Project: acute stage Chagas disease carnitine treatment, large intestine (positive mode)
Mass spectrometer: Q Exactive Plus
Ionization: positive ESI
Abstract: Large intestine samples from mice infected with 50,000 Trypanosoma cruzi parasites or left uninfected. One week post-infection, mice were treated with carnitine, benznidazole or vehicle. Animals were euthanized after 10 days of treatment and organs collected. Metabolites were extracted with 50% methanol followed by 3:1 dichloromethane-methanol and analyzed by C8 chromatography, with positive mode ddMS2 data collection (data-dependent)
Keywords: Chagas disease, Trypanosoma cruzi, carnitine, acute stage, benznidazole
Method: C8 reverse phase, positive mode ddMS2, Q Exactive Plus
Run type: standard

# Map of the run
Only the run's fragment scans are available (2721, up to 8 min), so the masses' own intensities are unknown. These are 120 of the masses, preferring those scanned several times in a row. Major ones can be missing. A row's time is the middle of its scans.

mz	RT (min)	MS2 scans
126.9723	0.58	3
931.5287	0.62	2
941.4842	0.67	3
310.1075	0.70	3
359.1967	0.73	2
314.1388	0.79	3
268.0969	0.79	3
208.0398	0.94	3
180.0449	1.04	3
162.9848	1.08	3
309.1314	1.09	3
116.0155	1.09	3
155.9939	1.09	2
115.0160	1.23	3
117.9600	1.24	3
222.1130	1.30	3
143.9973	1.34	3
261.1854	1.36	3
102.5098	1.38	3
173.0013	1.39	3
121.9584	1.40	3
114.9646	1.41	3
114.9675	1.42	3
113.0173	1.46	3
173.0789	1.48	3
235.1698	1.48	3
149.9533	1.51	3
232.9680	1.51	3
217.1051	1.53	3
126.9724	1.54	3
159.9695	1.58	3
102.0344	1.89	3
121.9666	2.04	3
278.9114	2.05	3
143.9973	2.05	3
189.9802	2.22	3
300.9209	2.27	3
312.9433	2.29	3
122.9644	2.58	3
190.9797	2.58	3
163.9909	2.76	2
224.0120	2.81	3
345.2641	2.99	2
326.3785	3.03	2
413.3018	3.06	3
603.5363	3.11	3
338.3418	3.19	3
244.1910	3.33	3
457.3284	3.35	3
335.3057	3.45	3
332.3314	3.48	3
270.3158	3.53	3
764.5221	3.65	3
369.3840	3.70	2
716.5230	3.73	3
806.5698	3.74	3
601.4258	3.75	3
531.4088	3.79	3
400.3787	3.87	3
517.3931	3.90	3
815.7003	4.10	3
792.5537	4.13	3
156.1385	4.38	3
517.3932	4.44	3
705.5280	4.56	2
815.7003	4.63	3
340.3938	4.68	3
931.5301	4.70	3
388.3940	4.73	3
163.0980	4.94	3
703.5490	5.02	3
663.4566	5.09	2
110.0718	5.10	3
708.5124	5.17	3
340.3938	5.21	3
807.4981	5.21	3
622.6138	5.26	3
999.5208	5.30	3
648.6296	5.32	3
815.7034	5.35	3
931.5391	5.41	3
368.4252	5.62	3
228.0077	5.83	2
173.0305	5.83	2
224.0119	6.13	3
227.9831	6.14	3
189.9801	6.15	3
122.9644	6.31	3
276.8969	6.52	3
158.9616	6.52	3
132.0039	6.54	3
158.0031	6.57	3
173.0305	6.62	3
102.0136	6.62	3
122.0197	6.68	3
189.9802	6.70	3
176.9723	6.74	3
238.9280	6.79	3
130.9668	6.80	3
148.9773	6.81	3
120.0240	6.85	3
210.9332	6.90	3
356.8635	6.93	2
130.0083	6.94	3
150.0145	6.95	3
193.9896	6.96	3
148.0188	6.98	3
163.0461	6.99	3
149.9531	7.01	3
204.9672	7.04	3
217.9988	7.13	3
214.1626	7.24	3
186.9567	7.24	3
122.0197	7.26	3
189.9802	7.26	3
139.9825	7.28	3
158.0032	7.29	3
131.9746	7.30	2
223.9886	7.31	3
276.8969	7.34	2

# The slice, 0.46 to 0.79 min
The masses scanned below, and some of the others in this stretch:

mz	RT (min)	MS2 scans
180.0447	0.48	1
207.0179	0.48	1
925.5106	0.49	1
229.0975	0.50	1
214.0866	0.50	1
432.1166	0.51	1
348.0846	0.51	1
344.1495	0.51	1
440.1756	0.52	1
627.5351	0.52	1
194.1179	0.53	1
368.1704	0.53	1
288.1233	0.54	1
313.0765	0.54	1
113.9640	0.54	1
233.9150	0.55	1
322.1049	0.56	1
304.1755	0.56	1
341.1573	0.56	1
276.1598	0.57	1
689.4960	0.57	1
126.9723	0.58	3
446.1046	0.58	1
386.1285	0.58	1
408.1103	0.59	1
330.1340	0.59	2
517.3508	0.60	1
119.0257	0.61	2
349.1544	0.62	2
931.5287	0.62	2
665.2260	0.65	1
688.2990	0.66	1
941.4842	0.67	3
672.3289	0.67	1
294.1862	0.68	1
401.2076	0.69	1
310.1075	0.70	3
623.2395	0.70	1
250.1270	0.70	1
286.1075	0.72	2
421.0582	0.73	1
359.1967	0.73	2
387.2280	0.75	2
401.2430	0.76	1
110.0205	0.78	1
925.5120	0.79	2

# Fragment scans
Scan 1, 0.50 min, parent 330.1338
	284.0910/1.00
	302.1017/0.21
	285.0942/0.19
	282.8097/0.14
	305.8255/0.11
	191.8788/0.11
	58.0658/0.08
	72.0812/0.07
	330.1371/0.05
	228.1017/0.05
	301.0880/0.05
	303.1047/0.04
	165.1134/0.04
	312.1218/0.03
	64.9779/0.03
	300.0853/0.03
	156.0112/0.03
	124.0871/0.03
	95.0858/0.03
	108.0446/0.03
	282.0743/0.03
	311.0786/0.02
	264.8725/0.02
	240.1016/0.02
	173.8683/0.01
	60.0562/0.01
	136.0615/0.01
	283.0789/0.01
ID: The ion is C18H20NO5+. This scan alone may not settle the call.

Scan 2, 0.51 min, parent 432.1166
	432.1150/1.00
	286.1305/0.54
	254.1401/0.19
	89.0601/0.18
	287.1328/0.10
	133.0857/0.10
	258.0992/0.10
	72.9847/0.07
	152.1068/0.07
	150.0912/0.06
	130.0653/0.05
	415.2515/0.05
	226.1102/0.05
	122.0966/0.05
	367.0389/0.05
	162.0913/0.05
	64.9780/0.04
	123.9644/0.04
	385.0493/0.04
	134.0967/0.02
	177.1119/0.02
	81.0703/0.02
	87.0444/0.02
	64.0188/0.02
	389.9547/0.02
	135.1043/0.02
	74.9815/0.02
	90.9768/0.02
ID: Small ions: 130.0653 C9H8N+, 122.0966 C8H12N+, 89.0601 C4H9O2+. Possible markers: 89.0601 (polyethylene glycol unit). Candidate ion formulas, none certain: C17H23ClN3O8+ 0.14.

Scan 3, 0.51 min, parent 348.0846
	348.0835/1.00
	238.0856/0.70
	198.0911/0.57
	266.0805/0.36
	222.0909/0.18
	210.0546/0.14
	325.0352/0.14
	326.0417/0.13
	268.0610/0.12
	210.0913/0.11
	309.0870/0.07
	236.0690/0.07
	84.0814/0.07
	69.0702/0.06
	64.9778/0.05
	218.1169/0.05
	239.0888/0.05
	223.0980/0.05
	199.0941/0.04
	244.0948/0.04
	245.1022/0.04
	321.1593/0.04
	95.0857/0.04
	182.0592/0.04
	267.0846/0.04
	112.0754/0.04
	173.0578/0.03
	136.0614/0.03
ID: Ion formula probably C18H15NNaO5+. Estimated probability 0.51.
Peak assignments:
m/z 348.0835 C18H15NNaO5+ (precursor)
m/z 268.0610 C15H10NO4+ (loss of C3H5NaO)
m/z 266.0805 C14H13NNaO3+ (loss of C4H2O2)
m/z 236.0690 C13H11NNaO2+
m/z 222.0909 C15H12NO+
m/z 210.0913 C14H12NO+
m/z 210.0546 C13H8NO2+
m/z 198.0911 C13H12NO+
m/z 173.0578 C9H10NaO2+
m/z 112.0754 C6H10NO+
m/z 69.0702 C5H9+

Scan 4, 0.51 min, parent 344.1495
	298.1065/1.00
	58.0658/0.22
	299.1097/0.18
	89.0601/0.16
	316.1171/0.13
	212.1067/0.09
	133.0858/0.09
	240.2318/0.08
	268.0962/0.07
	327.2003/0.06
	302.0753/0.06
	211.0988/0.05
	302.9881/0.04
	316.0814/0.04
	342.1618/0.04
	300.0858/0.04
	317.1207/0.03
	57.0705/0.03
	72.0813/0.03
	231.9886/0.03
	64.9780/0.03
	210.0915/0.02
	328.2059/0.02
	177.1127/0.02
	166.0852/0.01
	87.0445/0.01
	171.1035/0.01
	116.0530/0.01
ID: Ion formula probably C19H22NO5+. The call may need more than this one scan.

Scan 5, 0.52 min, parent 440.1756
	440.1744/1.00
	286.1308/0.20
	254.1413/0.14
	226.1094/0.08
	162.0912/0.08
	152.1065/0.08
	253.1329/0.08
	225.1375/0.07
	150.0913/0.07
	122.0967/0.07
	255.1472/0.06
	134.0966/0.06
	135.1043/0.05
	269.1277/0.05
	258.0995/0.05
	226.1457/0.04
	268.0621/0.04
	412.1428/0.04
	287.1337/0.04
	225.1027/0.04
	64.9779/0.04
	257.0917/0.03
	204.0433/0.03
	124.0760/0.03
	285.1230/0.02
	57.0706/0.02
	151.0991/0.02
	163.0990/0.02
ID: Small ions: 134.0966 C9H12N+, 124.0760 C7H10NO+, 122.0967 C8H12N+, 57.0706 C4H9+.

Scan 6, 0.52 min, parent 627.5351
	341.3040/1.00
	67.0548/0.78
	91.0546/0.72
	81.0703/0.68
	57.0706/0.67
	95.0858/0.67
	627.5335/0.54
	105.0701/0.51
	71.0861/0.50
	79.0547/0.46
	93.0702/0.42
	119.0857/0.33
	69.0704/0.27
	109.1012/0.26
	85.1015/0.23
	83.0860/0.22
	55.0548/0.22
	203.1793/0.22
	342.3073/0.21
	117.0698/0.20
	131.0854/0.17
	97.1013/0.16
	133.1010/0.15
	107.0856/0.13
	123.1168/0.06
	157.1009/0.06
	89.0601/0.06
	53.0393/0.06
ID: Ion formula probably C41H71O4+. Estimated probability 0.51.
Peak assignments:
m/z 627.5335 C41H71O4+ (precursor)
m/z 203.1793 C15H23+
m/z 157.1009 C12H13+
m/z 133.1010 C10H13+
m/z 131.0854 C10H11+
m/z 123.1168 C9H15+
m/z 119.0857 C9H11+
m/z 117.0698 C9H9+
m/z 109.1012 C8H13+
m/z 107.0856 C8H11+
m/z 105.0701 C8H9+
m/z 97.1013 C7H13+
m/z 95.0858 C7H11+
m/z 93.0702 C7H9+
m/z 91.0546 C7H7+
m/z 85.1015 C6H13+
m/z 83.0860 C6H11+
m/z 81.0703 C6H9+
m/z 79.0547 C6H7+
m/z 71.0861 C5H11+
m/z 69.0704 C5H9+
m/z 67.0548 C5H7+
m/z 57.0706 C4H9+
m/z 55.0548 C4H7+
m/z 53.0393 C4H5+

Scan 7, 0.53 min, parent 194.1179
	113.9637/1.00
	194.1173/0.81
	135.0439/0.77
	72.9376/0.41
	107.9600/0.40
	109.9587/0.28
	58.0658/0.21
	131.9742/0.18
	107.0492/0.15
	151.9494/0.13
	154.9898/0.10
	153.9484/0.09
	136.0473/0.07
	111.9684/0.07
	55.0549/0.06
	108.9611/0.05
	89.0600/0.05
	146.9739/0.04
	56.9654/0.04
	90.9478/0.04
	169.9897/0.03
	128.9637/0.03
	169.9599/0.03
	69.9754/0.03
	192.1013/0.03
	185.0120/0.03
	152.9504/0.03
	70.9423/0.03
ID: Ion formula probably C11H16NO2+. Some main peaks are unassigned, so the spectrum may be mixed.

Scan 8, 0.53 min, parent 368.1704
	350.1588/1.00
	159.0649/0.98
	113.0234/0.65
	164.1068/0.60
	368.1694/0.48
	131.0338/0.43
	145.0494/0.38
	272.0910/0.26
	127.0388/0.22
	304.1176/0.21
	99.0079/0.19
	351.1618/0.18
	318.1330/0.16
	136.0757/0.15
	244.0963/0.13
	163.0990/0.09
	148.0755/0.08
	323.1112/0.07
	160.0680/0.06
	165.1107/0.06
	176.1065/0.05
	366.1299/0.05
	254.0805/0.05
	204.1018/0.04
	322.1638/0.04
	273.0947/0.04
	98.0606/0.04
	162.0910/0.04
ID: Ion formula probably C18H26NO7+. Estimated probability 0.87.
Peak assignments:
m/z 368.1694 C18H26NO7+ (precursor)
m/z 318.1330 C17H20NO5+
m/z 304.1176 C16H18NO5+
m/z 204.1018 C12H14NO2+
m/z 176.1065 C11H14NO+
m/z 164.1068 C10H14NO+
m/z 159.0649 C7H11O4+
m/z 148.0755 C9H10NO+
m/z 145.0494 C6H9O4+
m/z 136.0757 C8H10NO+
m/z 131.0338 C5H7O4+
m/z 127.0388 C6H7O3+
m/z 113.0234 C5H5O3+
m/z 99.0079 C4H3O3+

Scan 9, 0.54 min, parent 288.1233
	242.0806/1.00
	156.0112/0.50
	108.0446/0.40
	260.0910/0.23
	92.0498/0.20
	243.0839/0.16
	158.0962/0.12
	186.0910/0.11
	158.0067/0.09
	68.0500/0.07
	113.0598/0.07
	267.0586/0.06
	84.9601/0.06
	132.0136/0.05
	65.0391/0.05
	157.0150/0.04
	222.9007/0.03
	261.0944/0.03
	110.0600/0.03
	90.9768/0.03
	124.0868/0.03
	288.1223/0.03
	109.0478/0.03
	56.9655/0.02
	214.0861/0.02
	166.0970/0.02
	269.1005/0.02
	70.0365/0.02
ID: Ion C16H18NO4+, likely [M+H]+ of C16H17NO4; structure open.

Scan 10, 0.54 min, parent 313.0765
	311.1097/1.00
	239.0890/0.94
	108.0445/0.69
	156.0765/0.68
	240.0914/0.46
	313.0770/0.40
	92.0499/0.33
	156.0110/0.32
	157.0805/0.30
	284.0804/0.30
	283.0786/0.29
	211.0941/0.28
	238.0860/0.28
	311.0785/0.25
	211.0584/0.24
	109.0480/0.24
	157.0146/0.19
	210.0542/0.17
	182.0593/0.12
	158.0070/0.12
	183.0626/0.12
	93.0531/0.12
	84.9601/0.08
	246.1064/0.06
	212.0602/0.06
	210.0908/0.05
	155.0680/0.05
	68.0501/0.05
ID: Small ions: 156.0765 C6H10N3O2+, 108.0445 C6H6NO+, 92.0499 C6H6N+, 68.0501 C4H6N+.

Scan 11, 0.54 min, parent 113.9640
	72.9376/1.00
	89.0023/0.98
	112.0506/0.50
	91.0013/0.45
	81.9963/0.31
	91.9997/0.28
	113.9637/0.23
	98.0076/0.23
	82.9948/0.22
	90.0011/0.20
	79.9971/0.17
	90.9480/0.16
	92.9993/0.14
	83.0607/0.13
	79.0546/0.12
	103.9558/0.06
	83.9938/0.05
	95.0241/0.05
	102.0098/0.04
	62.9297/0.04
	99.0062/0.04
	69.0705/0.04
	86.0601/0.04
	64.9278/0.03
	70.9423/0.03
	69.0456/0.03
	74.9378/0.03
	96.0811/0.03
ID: Likely inorganic or metal-containing ion. This scan alone may not settle the call. Estimated probability 0.78.

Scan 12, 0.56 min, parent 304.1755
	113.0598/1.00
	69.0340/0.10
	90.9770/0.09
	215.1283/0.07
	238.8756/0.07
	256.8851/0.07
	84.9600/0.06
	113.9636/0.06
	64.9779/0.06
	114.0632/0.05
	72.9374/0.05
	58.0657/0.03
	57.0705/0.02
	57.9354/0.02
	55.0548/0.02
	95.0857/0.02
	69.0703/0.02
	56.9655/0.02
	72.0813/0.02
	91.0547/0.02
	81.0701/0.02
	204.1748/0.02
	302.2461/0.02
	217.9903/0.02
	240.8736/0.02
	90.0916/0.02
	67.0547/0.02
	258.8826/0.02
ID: Ion C14H26NO6+, likely [M+NH4]+ of C14H22O6; structure open. Estimated probability 0.94.
Peak assignments:
m/z 215.1283 C11H19O4+ (loss of C3H7NO2)
m/z 113.0598 C6H9O2+
m/z 69.0340 C4H5O+
Structure candidates for C14H22O6 [M+NH4]+, most likely first:
C=C(C)C(=O)OCCOCCOCCOC(=O)C(=C)C, p=32%
not listed, p=68%

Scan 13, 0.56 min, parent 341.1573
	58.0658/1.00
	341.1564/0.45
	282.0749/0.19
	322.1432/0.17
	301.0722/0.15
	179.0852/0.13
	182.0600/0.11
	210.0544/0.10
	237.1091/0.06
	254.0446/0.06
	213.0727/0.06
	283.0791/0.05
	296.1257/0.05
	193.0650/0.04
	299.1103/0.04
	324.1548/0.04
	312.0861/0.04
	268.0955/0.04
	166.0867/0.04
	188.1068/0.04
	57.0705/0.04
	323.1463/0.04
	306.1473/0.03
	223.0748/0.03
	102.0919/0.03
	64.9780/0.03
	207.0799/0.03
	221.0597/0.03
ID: Small ions: 58.0658 C3H8N+.

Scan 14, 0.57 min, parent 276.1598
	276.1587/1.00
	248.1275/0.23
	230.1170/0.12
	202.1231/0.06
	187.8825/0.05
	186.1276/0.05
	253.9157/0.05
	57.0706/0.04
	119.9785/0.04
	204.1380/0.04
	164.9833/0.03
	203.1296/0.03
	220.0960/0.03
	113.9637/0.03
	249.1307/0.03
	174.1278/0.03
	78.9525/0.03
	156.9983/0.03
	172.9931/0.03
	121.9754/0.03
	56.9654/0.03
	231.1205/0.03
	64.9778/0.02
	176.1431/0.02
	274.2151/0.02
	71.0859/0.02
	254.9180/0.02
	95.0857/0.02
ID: Ion C16H22NO3+, likely [M+H]+ of C16H21NO3; structure open.

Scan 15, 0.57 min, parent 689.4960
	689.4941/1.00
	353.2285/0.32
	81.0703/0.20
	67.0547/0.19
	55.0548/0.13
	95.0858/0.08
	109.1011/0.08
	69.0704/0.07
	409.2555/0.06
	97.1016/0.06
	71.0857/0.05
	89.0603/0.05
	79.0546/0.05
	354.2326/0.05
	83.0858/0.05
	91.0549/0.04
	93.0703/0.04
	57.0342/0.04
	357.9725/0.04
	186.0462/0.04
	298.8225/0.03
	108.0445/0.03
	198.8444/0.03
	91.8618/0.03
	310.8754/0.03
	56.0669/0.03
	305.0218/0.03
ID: Ion formula probably C39H70NaO8+. The call may need more than this one scan. Estimated probability 0.63.
Peak assignments:
m/z 689.4941 C39H70NaO8+ (precursor)
m/z 409.2555 C21H38NaO6+
m/z 353.2285 C27H29+
m/z 109.1011 C8H13+
m/z 97.1016 C7H13+
m/z 95.0858 C7H11+
m/z 93.0703 C7H9+
m/z 91.0549 C7H7+
m/z 83.0858 C6H11+
m/z 81.0703 C6H9+
m/z 79.0546 C6H7+
m/z 71.0857 C5H11+
m/z 69.0704 C5H9+
m/z 67.0547 C5H7+
m/z 57.0342 C3H5O+
m/z 55.0548 C4H7+

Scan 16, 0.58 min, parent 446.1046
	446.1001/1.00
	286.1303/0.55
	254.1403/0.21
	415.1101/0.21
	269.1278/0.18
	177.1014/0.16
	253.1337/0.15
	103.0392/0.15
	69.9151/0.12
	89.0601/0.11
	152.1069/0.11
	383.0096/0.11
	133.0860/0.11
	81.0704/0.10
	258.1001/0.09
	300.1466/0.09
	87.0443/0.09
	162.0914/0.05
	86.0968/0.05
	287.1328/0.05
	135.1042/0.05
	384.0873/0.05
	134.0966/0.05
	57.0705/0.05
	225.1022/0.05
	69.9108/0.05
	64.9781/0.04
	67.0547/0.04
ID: Small ions: 134.0966 C9H12N+, 103.0392 C4H7O3+, 89.0601 C4H9O2+, 87.0443 C4H7O2+, 86.0968 C5H12N+, 81.0704 C6H9+, 67.0547 C5H7+, 57.0705 C4H9+. Possible markers: 89.0601 (polyethylene glycol unit).

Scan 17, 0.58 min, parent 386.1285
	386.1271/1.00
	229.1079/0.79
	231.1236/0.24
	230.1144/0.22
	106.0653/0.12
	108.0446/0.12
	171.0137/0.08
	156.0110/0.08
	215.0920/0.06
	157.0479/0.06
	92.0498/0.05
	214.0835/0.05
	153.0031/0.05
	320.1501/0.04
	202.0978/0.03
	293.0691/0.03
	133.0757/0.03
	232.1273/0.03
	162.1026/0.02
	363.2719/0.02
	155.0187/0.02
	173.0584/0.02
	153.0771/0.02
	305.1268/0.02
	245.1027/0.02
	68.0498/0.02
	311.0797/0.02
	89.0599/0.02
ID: Ion C18H20N5O3S+, likely [M+H]+ of C18H19N5O3S; structure open. This scan alone may not settle the call. Estimated probability 0.91.
Peak assignments:
m/z 386.1271 C18H20N5O3S+ (precursor)
m/z 320.1501 C18H18N5O+ (loss of H2O2S)
m/z 231.1236 C12H15N4O+
m/z 229.1079 C12H13N4O+
m/z 202.0978 C11H12N3O+
m/z 156.0110 C6H6NO2S+
m/z 108.0446 C6H6NO+
m/z 106.0653 C7H8N+
m/z 92.0498 C6H6N+

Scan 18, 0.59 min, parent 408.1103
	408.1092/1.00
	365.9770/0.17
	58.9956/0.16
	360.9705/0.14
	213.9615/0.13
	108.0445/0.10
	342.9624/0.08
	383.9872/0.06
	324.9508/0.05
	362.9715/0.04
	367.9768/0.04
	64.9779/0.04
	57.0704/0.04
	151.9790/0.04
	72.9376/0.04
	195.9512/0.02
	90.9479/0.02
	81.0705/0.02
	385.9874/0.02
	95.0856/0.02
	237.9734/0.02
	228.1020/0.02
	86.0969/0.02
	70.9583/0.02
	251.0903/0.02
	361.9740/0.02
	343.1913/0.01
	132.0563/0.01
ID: Elutes with scan 17, and the two masses fit one molecule, C18H19N5O3S, as [M+H]+ there and [M+Na]+ here. So this ion is probably C18H19N5NaO3S+.

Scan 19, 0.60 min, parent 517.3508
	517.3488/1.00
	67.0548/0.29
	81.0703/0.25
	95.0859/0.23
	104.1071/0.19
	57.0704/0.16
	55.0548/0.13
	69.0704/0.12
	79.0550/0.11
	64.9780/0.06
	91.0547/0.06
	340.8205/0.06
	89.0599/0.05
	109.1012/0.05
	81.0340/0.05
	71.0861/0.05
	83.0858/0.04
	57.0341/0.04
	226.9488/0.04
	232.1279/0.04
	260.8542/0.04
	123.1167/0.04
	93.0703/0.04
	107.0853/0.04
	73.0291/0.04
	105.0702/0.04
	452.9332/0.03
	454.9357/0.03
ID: Small ions: 123.1167 C9H15+, 109.1012 C8H13+, 107.0853 C8H11+, 105.0702 C8H9+, 104.1071 C5H14NO+, 95.0859 C7H11+, 93.0703 C7H9+, 91.0547 C7H7+, 89.0599 C4H9O2+, 83.0858 C6H11+, 81.0703 C6H9+, 81.0340 C5H5O+, 79.0550 C6H7+, 73.0291 C3H5O2+, 71.0861 C5H11+, 69.0704 C5H9+, 67.0548 C5H7+, 57.0704 C4H9+, 57.0341 C3H5O+, 55.0548 C4H7+. Possible markers: 104.1071 (choline), 91.0547 (benzyl or tropylium), 89.0599 (polyethylene glycol unit).

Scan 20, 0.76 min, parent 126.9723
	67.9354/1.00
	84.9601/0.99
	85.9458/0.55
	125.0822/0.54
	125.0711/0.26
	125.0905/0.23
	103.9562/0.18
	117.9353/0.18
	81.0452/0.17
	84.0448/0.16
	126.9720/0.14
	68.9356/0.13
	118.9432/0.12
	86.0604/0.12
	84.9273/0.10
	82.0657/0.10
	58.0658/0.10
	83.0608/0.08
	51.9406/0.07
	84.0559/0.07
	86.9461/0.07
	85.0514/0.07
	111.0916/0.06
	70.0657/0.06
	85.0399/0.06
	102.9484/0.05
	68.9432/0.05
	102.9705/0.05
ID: Likely chromium adduct ion: CrC2H5NO2+. Estimated probability 0.69.

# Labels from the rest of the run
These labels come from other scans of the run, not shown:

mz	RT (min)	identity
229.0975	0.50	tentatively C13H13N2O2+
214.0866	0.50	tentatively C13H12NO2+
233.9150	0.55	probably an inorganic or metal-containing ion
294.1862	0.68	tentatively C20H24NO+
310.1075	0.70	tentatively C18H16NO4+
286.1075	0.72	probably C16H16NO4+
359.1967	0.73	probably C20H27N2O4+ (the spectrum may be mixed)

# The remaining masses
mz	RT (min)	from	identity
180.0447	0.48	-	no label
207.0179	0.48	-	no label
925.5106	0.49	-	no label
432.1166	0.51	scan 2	no label
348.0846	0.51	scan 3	tentatively C18H15NNaO5+
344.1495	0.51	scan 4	tentatively C19H22NO5+
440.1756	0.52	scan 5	no label
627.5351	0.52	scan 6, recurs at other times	tentatively C41H71O4+ (perhaps background, or a peak's tail)
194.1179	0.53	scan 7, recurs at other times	tentatively C11H16NO2+ (the spectrum may be mixed) (perhaps background, or a peak's tail)
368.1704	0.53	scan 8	tentatively C18H26NO7+
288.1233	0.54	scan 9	probably C16H17NO4 [M+H]+
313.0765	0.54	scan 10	no label
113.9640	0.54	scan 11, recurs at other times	probably an inorganic or metal-containing ion (perhaps background, or a peak's tail)
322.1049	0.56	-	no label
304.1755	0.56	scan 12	probably C14H22O6 [M+NH4]+
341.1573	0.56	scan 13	no label
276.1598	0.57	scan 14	probably C16H21NO3 [M+H]+
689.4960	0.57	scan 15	tentatively C39H70NaO8+
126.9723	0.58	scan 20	probably a chromium adduct ion
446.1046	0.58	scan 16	no label
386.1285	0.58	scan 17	probably C18H19N5O3S [M+H]+
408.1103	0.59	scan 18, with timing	probably [M+Na]+ of the molecule that gives 386.1285 (C18H19N5O3S)
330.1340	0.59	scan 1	probably C18H20NO5+
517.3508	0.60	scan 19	no label
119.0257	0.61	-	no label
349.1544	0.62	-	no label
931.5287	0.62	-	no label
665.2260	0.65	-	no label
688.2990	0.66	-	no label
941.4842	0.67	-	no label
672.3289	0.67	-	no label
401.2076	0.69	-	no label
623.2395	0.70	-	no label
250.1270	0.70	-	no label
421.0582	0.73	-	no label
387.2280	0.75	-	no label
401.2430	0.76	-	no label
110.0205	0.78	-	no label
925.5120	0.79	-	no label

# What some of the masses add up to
- At 0.58 min, 2 masses probably come from one molecule, C18H19N5O3S: 386.1285 [M+H]+ and 408.1103 [M+Na]+.